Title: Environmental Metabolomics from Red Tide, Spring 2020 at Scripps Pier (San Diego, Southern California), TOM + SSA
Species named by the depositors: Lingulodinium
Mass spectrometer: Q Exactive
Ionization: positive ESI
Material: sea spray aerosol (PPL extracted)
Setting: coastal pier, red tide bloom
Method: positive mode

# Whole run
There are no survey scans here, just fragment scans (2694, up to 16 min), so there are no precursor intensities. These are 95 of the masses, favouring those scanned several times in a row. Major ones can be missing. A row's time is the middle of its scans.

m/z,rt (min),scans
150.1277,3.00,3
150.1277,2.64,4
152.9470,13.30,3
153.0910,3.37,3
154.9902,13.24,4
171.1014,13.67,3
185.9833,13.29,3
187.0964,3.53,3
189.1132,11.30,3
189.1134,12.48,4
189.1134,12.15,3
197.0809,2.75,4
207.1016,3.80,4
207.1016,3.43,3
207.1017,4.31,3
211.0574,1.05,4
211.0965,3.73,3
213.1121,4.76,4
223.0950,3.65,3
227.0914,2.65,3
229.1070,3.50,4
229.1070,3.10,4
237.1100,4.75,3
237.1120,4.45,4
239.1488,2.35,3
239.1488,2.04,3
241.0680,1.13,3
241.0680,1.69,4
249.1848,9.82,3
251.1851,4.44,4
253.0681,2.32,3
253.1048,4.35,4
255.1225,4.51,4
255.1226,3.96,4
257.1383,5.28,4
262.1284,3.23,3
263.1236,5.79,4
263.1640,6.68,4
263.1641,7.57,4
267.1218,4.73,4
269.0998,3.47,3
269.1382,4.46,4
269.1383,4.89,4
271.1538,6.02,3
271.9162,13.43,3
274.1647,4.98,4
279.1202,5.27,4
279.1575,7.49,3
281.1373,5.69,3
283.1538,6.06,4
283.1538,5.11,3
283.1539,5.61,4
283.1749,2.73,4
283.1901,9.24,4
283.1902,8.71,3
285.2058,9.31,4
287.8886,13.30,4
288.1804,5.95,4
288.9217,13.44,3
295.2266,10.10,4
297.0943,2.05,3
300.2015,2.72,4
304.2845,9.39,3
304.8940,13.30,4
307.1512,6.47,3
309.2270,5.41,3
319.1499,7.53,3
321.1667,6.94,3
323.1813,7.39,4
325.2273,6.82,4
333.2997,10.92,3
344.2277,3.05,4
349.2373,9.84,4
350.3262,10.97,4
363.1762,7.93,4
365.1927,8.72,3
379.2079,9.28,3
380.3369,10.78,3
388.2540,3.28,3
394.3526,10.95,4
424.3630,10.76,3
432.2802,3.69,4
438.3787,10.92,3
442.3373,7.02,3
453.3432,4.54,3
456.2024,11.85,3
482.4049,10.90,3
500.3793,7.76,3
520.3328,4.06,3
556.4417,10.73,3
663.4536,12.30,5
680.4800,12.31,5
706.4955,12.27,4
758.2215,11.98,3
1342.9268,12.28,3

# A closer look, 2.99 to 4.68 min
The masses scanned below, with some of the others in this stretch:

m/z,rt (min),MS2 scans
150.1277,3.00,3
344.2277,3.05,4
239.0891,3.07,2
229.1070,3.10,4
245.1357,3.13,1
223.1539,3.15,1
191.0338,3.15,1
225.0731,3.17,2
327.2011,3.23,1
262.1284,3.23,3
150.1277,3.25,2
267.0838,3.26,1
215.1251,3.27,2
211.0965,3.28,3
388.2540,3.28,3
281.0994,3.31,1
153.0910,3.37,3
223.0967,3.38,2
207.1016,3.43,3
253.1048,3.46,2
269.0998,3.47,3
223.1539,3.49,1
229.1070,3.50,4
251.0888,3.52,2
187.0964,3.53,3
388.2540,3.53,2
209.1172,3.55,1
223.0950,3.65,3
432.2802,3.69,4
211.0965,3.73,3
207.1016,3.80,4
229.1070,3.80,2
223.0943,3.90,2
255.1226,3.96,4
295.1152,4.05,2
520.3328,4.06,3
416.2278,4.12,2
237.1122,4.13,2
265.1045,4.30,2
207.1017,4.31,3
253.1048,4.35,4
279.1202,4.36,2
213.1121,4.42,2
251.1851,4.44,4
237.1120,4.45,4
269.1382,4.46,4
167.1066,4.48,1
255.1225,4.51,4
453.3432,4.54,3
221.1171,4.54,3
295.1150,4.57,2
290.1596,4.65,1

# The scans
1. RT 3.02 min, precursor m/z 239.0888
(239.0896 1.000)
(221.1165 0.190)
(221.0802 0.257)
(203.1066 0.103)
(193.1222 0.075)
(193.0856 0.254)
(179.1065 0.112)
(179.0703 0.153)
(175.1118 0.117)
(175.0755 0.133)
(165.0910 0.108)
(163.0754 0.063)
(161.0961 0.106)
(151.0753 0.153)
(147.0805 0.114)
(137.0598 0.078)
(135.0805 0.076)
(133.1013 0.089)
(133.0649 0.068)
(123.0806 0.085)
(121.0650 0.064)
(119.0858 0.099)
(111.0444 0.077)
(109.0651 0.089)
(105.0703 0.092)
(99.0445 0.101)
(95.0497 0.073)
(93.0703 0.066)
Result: Best ion formula, uncertain: C10H16NaO5+.
Annotated peaks:
93.0703 C7H9+
95.0497 C6H7O+
99.0445 C5H7O2+
105.0703 C8H9+
109.0651 C7H9O+
111.0444 C6H7O2+
119.0858 C9H11+
121.0650 C8H9O+
133.0649 C9H9O+
137.0598 C8H9O2+
147.0805 C10H11O+
151.0753 C9H11O2+
163.0754 C10H11O2+
165.0910 C10H13O2+
179.0703 C10H11O3+
239.0896 C10H16NaO5+ precursor

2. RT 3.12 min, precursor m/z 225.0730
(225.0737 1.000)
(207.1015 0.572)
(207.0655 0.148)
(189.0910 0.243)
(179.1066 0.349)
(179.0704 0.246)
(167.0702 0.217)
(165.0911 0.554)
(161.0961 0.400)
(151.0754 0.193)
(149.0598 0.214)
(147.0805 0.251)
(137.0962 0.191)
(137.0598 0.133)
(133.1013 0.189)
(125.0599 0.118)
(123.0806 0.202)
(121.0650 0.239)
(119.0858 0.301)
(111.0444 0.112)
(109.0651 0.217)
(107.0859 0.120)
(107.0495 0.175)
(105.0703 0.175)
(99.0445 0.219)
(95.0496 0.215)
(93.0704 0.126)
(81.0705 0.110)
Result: Best ion formula, uncertain: C9H14NaO5+.
Annotated peaks:
81.0705 C6H9+
93.0704 C7H9+
95.0496 C6H7O+
99.0445 C5H7O2+
105.0703 C8H9+
107.0495 C7H7O+
107.0859 C8H11+
109.0651 C7H9O+
111.0444 C6H7O2+
121.0650 C8H9O+
125.0599 C7H9O2+
137.0598 C8H9O2+
149.0598 C9H9O2+
151.0754 C9H11O2+
167.0702 C9H11O3+
225.0737 C9H14NaO5+ precursor

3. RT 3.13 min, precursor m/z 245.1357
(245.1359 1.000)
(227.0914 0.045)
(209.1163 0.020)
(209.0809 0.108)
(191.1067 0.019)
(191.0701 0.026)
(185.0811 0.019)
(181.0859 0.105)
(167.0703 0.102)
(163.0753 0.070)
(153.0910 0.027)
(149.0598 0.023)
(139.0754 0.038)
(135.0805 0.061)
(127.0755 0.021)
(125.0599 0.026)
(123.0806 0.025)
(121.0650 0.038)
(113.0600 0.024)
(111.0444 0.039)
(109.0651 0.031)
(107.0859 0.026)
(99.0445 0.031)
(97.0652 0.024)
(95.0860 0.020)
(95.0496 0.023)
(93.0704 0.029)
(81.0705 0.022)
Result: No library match. Formula: undetermined. Small ions: 107.0859 C8H11+, 95.0860 C7H11+, 93.0704 C7H9+, 81.0705 C6H9+.

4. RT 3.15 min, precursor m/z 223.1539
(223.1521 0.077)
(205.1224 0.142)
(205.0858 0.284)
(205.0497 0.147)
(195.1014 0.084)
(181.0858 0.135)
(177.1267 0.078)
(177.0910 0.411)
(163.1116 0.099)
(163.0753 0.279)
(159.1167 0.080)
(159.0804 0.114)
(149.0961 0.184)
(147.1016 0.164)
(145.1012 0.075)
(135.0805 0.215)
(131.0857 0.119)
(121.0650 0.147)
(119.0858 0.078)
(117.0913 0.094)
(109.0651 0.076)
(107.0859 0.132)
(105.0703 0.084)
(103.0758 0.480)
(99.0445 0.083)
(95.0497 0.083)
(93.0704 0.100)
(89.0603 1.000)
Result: Best ion formula, uncertain: C10H23O5+. This spectrum alone may not be enough to confirm it.
Candidates for C10H22O5 [M+H]+, with the chance of each:
Tetraglyme, COCCOCCOCCOCCOC, p=12%
none of these, p=88%
Annotated peaks:
89.0603 C4H9O2+
93.0704 C7H9+
95.0497 C6H7O+
99.0445 C5H7O2+
103.0758 C5H11O2+
105.0703 C8H9+
107.0859 C8H11+
109.0651 C7H9O+
117.0913 C6H13O2+
119.0858 C9H11+
121.0650 C8H9O+
147.1016 C7H15O3+ (C3H8O2 lost)
223.1521 C10H23O5+ precursor

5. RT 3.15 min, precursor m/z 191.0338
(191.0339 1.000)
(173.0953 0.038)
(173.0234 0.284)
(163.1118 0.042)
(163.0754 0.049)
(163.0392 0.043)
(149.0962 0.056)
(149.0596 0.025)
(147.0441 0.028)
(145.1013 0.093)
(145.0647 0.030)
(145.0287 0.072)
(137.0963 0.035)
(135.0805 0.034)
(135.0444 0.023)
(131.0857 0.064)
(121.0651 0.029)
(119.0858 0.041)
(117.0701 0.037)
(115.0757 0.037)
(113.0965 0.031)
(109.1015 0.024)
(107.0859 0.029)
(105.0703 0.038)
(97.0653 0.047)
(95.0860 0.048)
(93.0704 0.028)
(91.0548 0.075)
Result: Composition C10H7O4+; not identified further.

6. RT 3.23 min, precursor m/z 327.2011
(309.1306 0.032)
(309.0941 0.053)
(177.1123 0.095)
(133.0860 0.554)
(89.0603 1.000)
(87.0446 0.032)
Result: [M+H]+ of C14H30O8; a weak lead is heptaethylene glycol, OCCOCCOCCOCCOCCOCCOCCO or something close to it.
Candidates for C14H30O8 [M+H]+, with the chance of each:
heptaethylene glycol, OCCOCCOCCOCCOCCOCCOCCO, p=14%
none of these, p=86%
Annotated peaks:
89.0603 C4H9O2+
177.1123 C8H17O4+

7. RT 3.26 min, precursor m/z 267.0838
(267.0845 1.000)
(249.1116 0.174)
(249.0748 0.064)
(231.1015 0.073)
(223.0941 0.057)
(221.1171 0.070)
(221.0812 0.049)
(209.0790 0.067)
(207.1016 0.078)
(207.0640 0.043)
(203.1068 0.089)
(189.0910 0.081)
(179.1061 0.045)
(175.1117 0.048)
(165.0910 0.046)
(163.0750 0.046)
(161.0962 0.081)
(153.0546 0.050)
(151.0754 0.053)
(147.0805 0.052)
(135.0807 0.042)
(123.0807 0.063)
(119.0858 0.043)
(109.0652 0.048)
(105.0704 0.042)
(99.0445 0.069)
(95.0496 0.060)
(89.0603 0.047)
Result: C11H16NaO6+; most likely C11H16O6 as [M+Na]+. No structure assigned. This scan alone may not settle the call.
Annotated peaks:
89.0603 C4H9O2+
95.0496 C6H7O+
99.0445 C5H7O2+
105.0704 C8H9+
109.0652 C7H9O+
119.0858 C9H11+
147.0805 C10H11O+
151.0754 C9H11O2+
153.0546 C8H9O3+
163.0750 C10H11O2+
165.0910 C10H13O2+
207.0640 C9H12NaO4+ (C2H4O2 lost)
209.0790 C9H14NaO4+ (C2H2O2 lost)
223.0941 C10H16NaO4+ (CO2 lost)
249.0748 C11H14NaO5+ (H2O lost)
267.0845 C11H16NaO6+ precursor

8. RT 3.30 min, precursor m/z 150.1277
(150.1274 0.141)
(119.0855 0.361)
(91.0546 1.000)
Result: Composition C10H16N+; not identified further. Class: Benzene and substituted derivatives.
Annotated peaks:
91.0546 C7H7+ (C3H9N lost)
119.0855 C9H11+ (CH5N lost)
150.1274 C10H16N+ precursor

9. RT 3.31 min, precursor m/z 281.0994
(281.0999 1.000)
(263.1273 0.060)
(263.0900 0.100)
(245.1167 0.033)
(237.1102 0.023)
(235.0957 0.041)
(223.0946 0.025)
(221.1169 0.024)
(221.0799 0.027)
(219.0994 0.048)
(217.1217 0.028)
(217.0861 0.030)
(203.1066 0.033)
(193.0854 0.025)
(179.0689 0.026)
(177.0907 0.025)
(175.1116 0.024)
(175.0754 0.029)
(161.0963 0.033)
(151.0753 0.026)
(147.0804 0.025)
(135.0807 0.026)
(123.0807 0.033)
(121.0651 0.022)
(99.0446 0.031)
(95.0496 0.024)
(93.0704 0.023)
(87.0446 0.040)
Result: C12H18NaO6+; most likely C12H18O6 as [M+Na]+. No structure assigned.
Annotated peaks:
87.0446 C4H7O2+
93.0704 C7H9+
95.0496 C6H7O+
99.0446 C5H7O2+
121.0651 C8H9O+
147.0804 C10H11O+
151.0753 C9H11O2+
161.0963 C11H13O+
175.0754 C11H11O2+
177.0907 C11H13O2+
179.0689 C8H12NaO3+
193.0854 C11H13O3+
219.0994 C11H16NaO3+ (CH2O3 lost)
223.0946 C10H16NaO4+ (C2H2O2 lost)
237.1102 C11H18NaO4+ (CO2 lost)
263.0900 C12H16NaO5+ (H2O lost)
281.0999 C12H18NaO6+ precursor

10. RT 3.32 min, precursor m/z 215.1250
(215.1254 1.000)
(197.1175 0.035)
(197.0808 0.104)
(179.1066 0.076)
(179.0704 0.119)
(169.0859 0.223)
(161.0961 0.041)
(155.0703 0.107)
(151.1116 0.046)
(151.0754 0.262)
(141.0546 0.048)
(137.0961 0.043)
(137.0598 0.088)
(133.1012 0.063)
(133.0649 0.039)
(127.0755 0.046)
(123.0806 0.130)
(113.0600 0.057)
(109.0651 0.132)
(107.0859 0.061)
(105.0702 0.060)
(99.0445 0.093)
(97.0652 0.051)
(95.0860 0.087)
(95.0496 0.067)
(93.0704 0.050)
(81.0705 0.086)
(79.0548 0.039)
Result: Best ion formula, uncertain: C9H20NaO4+. Another ion of the same compound would help confirm this.

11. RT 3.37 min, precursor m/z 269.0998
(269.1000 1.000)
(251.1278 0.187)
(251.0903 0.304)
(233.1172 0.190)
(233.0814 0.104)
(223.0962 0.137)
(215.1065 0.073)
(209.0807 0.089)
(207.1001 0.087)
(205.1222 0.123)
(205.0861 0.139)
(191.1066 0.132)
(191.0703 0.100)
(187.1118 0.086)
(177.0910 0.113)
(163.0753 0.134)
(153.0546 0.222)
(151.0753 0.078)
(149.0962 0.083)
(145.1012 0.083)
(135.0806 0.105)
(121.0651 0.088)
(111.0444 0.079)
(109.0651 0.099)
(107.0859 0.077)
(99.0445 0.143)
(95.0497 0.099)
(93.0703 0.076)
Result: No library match. Formula: undetermined. Losses from the precursor: H2O to 251.0903. Small ions: 145.1012 C11H13+, 111.0444 C6H7O2+, 109.0651 C7H9O+, 107.0859 C8H11+, 99.0445 C5H7O2+, 95.0497 C6H7O+, 93.0703 C7H9+.

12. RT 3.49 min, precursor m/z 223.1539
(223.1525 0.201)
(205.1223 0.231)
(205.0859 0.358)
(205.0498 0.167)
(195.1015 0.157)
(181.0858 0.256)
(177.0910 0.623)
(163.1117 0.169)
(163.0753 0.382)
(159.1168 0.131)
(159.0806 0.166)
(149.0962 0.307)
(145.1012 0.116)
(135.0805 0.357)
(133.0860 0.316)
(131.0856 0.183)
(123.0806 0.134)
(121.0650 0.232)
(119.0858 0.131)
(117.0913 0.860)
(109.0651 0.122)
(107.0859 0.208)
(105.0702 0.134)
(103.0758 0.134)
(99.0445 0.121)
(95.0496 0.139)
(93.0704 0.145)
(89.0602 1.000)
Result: Best ion formula, uncertain: C10H23O5+. This spectrum alone may not be enough to confirm it.
Annotated peaks:
89.0602 C4H9O2+
93.0704 C7H9+
95.0496 C6H7O+
99.0445 C5H7O2+
103.0758 C5H11O2+
105.0702 C8H9+
107.0859 C8H11+
109.0651 C7H9O+
117.0913 C6H13O2+
119.0858 C9H11+
121.0650 C8H9O+
223.1525 C10H23O5+ precursor

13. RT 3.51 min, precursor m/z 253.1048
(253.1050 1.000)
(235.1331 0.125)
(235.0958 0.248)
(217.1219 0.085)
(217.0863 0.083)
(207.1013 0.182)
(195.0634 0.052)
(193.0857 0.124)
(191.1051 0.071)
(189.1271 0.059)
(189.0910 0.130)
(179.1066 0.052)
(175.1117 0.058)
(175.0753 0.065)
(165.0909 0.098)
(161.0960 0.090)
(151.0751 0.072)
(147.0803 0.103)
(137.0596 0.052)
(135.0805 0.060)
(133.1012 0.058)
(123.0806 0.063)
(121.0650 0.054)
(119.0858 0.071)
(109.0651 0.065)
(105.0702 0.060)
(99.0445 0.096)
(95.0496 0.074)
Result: Best ion formula, uncertain: C11H18NaO5+. This scan alone may not settle the call.
Annotated peaks:
95.0496 C6H7O+
99.0445 C5H7O2+
105.0702 C8H9+
109.0651 C7H9O+
119.0858 C9H11+
121.0650 C8H9O+
137.0596 C8H9O2+
147.0803 C10H11O+
151.0751 C9H11O2+
161.0960 C11H13O+
165.0909 C10H13O2+
175.0753 C11H11O2+
179.1066 C11H15O2+
191.1051 C10H16NaO2+ (CH2O3 lost)
193.0857 C11H13O3+
195.0634 C8H12NaO4+ (C3H6O lost)
253.1050 C11H18NaO5+ precursor

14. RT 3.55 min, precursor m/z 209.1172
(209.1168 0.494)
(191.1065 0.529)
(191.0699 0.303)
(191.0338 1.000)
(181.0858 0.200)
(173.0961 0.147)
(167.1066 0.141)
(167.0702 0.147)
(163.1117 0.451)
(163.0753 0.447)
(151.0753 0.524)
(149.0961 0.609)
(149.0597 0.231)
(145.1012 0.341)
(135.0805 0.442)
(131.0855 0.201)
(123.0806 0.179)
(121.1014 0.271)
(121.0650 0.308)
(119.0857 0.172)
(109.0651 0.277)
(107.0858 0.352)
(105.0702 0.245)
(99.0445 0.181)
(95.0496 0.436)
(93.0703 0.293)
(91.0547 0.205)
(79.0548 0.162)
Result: Composition C12H17O3+; not identified further.
Annotated peaks:
79.0548 C6H7+
91.0547 C7H7+
93.0703 C7H9+
95.0496 C6H7O+
99.0445 C5H7O2+
105.0702 C8H9+
107.0858 C8H11+
109.0651 C7H9O+
119.0857 C9H11+ (C3H6O3 lost)
121.0650 C8H9O+ (C4H8O2 lost)
131.0855 C10H11+ (C2H6O3 lost)
145.1012 C11H13+ (CH2O2 + H2O lost)
149.0597 C9H9O2+ (C3H8O lost)
151.0753 C9H11O2+ (C3H6O lost)
163.0753 C10H11O2+ (C2H6O lost)
163.1117 C11H15O+ (CH2O2 lost)
167.0702 C9H11O3+ (C3H6 lost)
167.1066 C10H15O2+ (C2H2O lost)
173.0961 C12H13O+ (2 H2O lost)
181.0858 C10H13O3+ (C2H4 lost)
191.1065 C12H15O2+ (H2O lost)
209.1168 C12H17O3+ precursor

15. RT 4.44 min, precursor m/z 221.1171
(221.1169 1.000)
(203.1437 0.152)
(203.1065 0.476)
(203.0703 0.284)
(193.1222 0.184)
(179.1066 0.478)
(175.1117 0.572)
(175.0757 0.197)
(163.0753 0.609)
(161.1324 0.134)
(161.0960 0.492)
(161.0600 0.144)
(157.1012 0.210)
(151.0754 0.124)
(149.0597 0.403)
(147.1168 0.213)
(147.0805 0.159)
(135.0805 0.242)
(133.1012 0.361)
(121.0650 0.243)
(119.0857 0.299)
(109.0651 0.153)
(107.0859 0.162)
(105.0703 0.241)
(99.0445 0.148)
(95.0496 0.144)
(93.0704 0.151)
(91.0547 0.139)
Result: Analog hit: artemisinin | CC1CCC2C(C)C(=O)OC3OC4(C)CCC1C32OO4 | [M+H-2H2O]+ | delta -26.0157 | -C2H2. Ion formula C13H17O3+. Treat the relationship as a lead only.
Annotated peaks:
91.0547 C7H7+
93.0704 C7H9+
95.0496 C6H7O+
105.0703 C8H9+
107.0859 C8H11+
109.0651 C7H9O+
119.0857 C9H11+
121.0650 C8H9O+
147.0805 C10H11O+ (C3H6O2 lost)
147.1168 C11H15+ (C2H2O3 lost)
151.0754 C9H11O2+ (C4H6O lost)
157.1012 C12H13+ (CH2O2 + H2O lost)
161.0960 C11H13O+ (C2H4O2 lost)
163.0753 C10H11O2+ (C3H6O lost)
175.1117 C12H15O+ (CH2O2 lost)
179.1066 C11H15O2+ (C2H2O lost)
193.1222 C12H17O2+ (CO lost)
203.1065 C13H15O2+ (H2O lost)
221.1169 C13H17O3+ precursor

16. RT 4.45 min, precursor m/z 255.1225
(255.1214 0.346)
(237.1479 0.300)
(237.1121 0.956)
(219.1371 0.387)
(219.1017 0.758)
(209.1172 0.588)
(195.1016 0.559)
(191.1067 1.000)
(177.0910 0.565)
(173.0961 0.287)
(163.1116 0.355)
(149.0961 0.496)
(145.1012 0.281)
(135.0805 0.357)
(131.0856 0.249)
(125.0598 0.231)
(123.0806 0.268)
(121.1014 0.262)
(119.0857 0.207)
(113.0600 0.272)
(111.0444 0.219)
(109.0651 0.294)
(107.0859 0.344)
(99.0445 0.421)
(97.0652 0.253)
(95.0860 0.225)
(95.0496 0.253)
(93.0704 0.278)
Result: C13H19O5+; most likely C13H18O5 as [M+H]+. No structure assigned.
Annotated peaks:
93.0704 C7H9+
95.0496 C6H7O+
95.0860 C7H11+
97.0652 C6H9O+
99.0445 C5H7O2+
107.0859 C8H11+
109.0651 C7H9O+
111.0444 C6H7O2+
113.0600 C6H9O2+
119.0857 C9H11+
125.0598 C7H9O2+
131.0856 C10H11+
145.1012 C11H13+
163.1116 C11H15O+ (C2H4O4 lost)
173.0961 C12H13O+
177.0910 C11H13O2+ (C2H6O3 lost)
191.1067 C12H15O2+ (CH2O2 + H2O lost)
195.1016 C11H15O3+ (C2H4O2 lost)
209.1172 C12H17O3+ (CH2O2 lost)
219.1017 C13H15O3+ (2 H2O lost)
237.1121 C13H17O4+ (H2O lost)
255.1214 C13H19O5+ precursor

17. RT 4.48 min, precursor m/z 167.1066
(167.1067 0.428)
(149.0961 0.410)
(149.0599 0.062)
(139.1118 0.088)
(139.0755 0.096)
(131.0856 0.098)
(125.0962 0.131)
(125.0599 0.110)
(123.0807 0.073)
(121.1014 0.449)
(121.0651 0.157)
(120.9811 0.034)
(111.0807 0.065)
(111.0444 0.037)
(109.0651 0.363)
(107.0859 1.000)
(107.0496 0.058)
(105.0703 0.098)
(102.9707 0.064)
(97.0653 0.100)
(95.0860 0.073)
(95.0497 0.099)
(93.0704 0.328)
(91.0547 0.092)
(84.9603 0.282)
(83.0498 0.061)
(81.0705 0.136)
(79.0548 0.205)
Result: Composition C10H15O2+; not identified further.
Annotated peaks:
79.0548 C6H7+ (C4H8O2 lost)
81.0705 C6H9+ (C4H6O2 lost)
83.0498 C5H7O+ (C5H8O lost)
91.0547 C7H7+ (C3H8O2 lost)
93.0704 C7H9+ (C3H6O2 lost)
95.0497 C6H7O+ (C4H8O lost)
95.0860 C7H11+ (C3H4O2 lost)
97.0653 C6H9O+ (C4H6O lost)
105.0703 C8H9+ (C2H6O2 lost)
107.0496 C7H7O+ (C3H8O lost)
107.0859 C8H11+ (C2H4O2 lost)
109.0651 C7H9O+ (C3H6O lost)
111.0807 C7H11O+ (C3H4O lost)
121.0651 C8H9O+ (C2H6O lost)
125.0599 C7H9O2+ (C3H6 lost)
125.0962 C8H13O+ (C2H2O lost)
131.0856 C10H11+ (2 H2O lost)
139.0755 C8H11O2+ (C2H4 lost)
139.1118 C9H15O+ (CO lost)
167.1067 C10H15O2+ precursor

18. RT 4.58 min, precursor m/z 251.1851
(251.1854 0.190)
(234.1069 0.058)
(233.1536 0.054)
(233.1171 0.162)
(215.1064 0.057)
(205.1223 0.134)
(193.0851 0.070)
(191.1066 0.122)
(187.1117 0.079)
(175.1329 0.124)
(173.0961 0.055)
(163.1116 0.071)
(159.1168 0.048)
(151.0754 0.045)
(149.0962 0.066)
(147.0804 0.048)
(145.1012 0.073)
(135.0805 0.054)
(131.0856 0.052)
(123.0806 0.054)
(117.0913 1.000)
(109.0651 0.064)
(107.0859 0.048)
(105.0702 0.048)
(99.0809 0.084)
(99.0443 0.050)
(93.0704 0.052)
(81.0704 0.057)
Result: C12H27O5+; most likely C12H26O5 as [M+H]+. No structure assigned. Class: Organooxygen compounds.
Annotated peaks:
81.0704 C6H9+
93.0704 C7H9+
99.0443 C5H7O2+
99.0809 C6H11O+
105.0702 C8H9+
107.0859 C8H11+
109.0651 C7H9O+
117.0913 C6H13O2+
131.0856 C10H11+
163.1116 C11H15O+
175.1329 C9H19O3+ (C3H8O2 lost)
251.1854 C12H27O5+ precursor

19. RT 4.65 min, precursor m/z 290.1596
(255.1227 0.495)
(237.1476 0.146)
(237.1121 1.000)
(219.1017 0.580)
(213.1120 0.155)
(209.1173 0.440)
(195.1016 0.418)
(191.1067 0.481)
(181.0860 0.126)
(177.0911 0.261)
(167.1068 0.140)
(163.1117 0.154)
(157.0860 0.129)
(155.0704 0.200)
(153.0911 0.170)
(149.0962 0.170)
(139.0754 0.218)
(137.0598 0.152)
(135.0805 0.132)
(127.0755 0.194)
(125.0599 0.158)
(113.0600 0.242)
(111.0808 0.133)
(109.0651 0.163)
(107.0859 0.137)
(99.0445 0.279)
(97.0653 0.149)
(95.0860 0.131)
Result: Composition C13H24NO6+; not identified further.
Annotated peaks:
95.0860 C7H11+
97.0653 C6H9O+
99.0445 C5H7O2+
107.0859 C8H11+
109.0651 C7H9O+
111.0808 C7H11O+
113.0600 C6H9O2+
125.0599 C7H9O2+
127.0755 C7H11O2+
137.0598 C8H9O2+
139.0754 C8H11O2+
153.0911 C9H13O2+
155.0704 C8H11O3+
157.0860 C8H13O3+
163.1117 C11H15O+
167.1068 C10H15O2+
177.0911 C11H13O2+
181.0860 C10H13O3+
191.1067 C12H15O2+
195.1016 C11H15O3+
209.1173 C12H17O3+
213.1120 C11H17O4+ (C2H7NO2 lost)
219.1017 C13H15O3+
237.1121 C13H17O4+ (2 H2O + NH3 lost)
255.1227 C13H19O5+ (H2O + NH3 lost)

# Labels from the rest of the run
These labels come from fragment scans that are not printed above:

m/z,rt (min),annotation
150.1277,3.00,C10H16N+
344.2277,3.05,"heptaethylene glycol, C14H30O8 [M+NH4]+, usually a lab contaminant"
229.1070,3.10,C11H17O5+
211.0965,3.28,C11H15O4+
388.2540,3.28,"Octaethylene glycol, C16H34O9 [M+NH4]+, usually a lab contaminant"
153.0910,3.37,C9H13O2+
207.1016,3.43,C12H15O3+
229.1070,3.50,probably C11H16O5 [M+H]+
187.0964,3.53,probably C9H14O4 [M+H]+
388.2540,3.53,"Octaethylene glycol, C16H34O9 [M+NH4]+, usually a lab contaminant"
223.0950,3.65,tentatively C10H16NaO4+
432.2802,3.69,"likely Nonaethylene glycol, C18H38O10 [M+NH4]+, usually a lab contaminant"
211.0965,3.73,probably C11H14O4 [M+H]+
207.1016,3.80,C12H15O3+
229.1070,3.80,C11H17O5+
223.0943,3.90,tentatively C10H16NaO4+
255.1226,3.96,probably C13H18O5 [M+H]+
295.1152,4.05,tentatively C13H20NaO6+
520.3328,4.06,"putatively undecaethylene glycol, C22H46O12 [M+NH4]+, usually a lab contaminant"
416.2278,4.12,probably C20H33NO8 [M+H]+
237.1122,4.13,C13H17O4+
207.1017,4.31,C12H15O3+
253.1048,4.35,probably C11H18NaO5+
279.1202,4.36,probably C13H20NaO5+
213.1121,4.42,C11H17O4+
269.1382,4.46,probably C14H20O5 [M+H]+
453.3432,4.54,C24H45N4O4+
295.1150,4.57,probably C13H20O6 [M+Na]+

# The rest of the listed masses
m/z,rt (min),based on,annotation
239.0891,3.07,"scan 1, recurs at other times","tentatively C10H16NaO5+ (perhaps background, or a peak's tail)"
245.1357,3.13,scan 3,unlabelled
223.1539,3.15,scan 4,tentatively C10H23O5+
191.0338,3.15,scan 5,probably C10H7O4+
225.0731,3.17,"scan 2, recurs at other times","tentatively C9H14NaO5+ (perhaps background, or a peak's tail)"
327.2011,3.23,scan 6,"tentatively heptaethylene glycol or an isomer, C14H30O8 [M+H]+, usually a lab contaminant"
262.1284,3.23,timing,probably [M+NH4]+ of the molecule that gives 267.0838 (C11H16O6)
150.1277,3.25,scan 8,C10H16N+
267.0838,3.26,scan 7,probably C11H16O6 [M+Na]+
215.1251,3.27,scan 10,tentatively C9H20NaO4+
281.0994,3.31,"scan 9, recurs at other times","probably C12H18O6 [M+Na]+ (perhaps background, or a peak's tail)"
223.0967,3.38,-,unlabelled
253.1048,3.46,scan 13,tentatively C11H18NaO5+
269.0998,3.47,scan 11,unlabelled
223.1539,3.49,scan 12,tentatively C10H23O5+
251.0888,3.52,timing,probably [M+Na]+ of the molecule that gives 229.1070 (C11H16O5)
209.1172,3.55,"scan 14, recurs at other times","C12H17O3+ (perhaps background, or a peak's tail)"
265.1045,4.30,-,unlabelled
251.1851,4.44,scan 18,probably C12H26O5 [M+H]+
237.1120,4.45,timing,probably [M+H-H2O]+ of the molecule that gives 255.1225 (C13H18O5)
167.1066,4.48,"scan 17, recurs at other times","C10H15O2+ (perhaps background, or a peak's tail)"
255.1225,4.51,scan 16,probably C13H18O5 [M+H]+
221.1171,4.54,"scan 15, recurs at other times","C13H17O3+ (perhaps background, or a peak's tail)"
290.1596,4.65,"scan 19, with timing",probably [M+NH4]+ of the molecule that gives 295.1150 (C13H20O6)

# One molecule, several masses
- At 3.26 min, 2 masses probably come from one molecule, C11H16O6: 267.0838 [M+Na]+ and 262.1284 [M+NH4]+.
- At 3.50 min, 2 masses probably come from one molecule, C11H16O5: 229.1070 [M+H]+ and 251.0888 [M+Na]+.
- At 4.51 min, 2 masses probably come from one molecule, C13H18O5: 255.1225 [M+H]+ and 237.1120 [M+H-H2O]+.
- At 4.57 min, 2 masses probably come from one molecule, C13H20O6: 295.1150 [M+Na]+ and 290.1596 [M+NH4]+.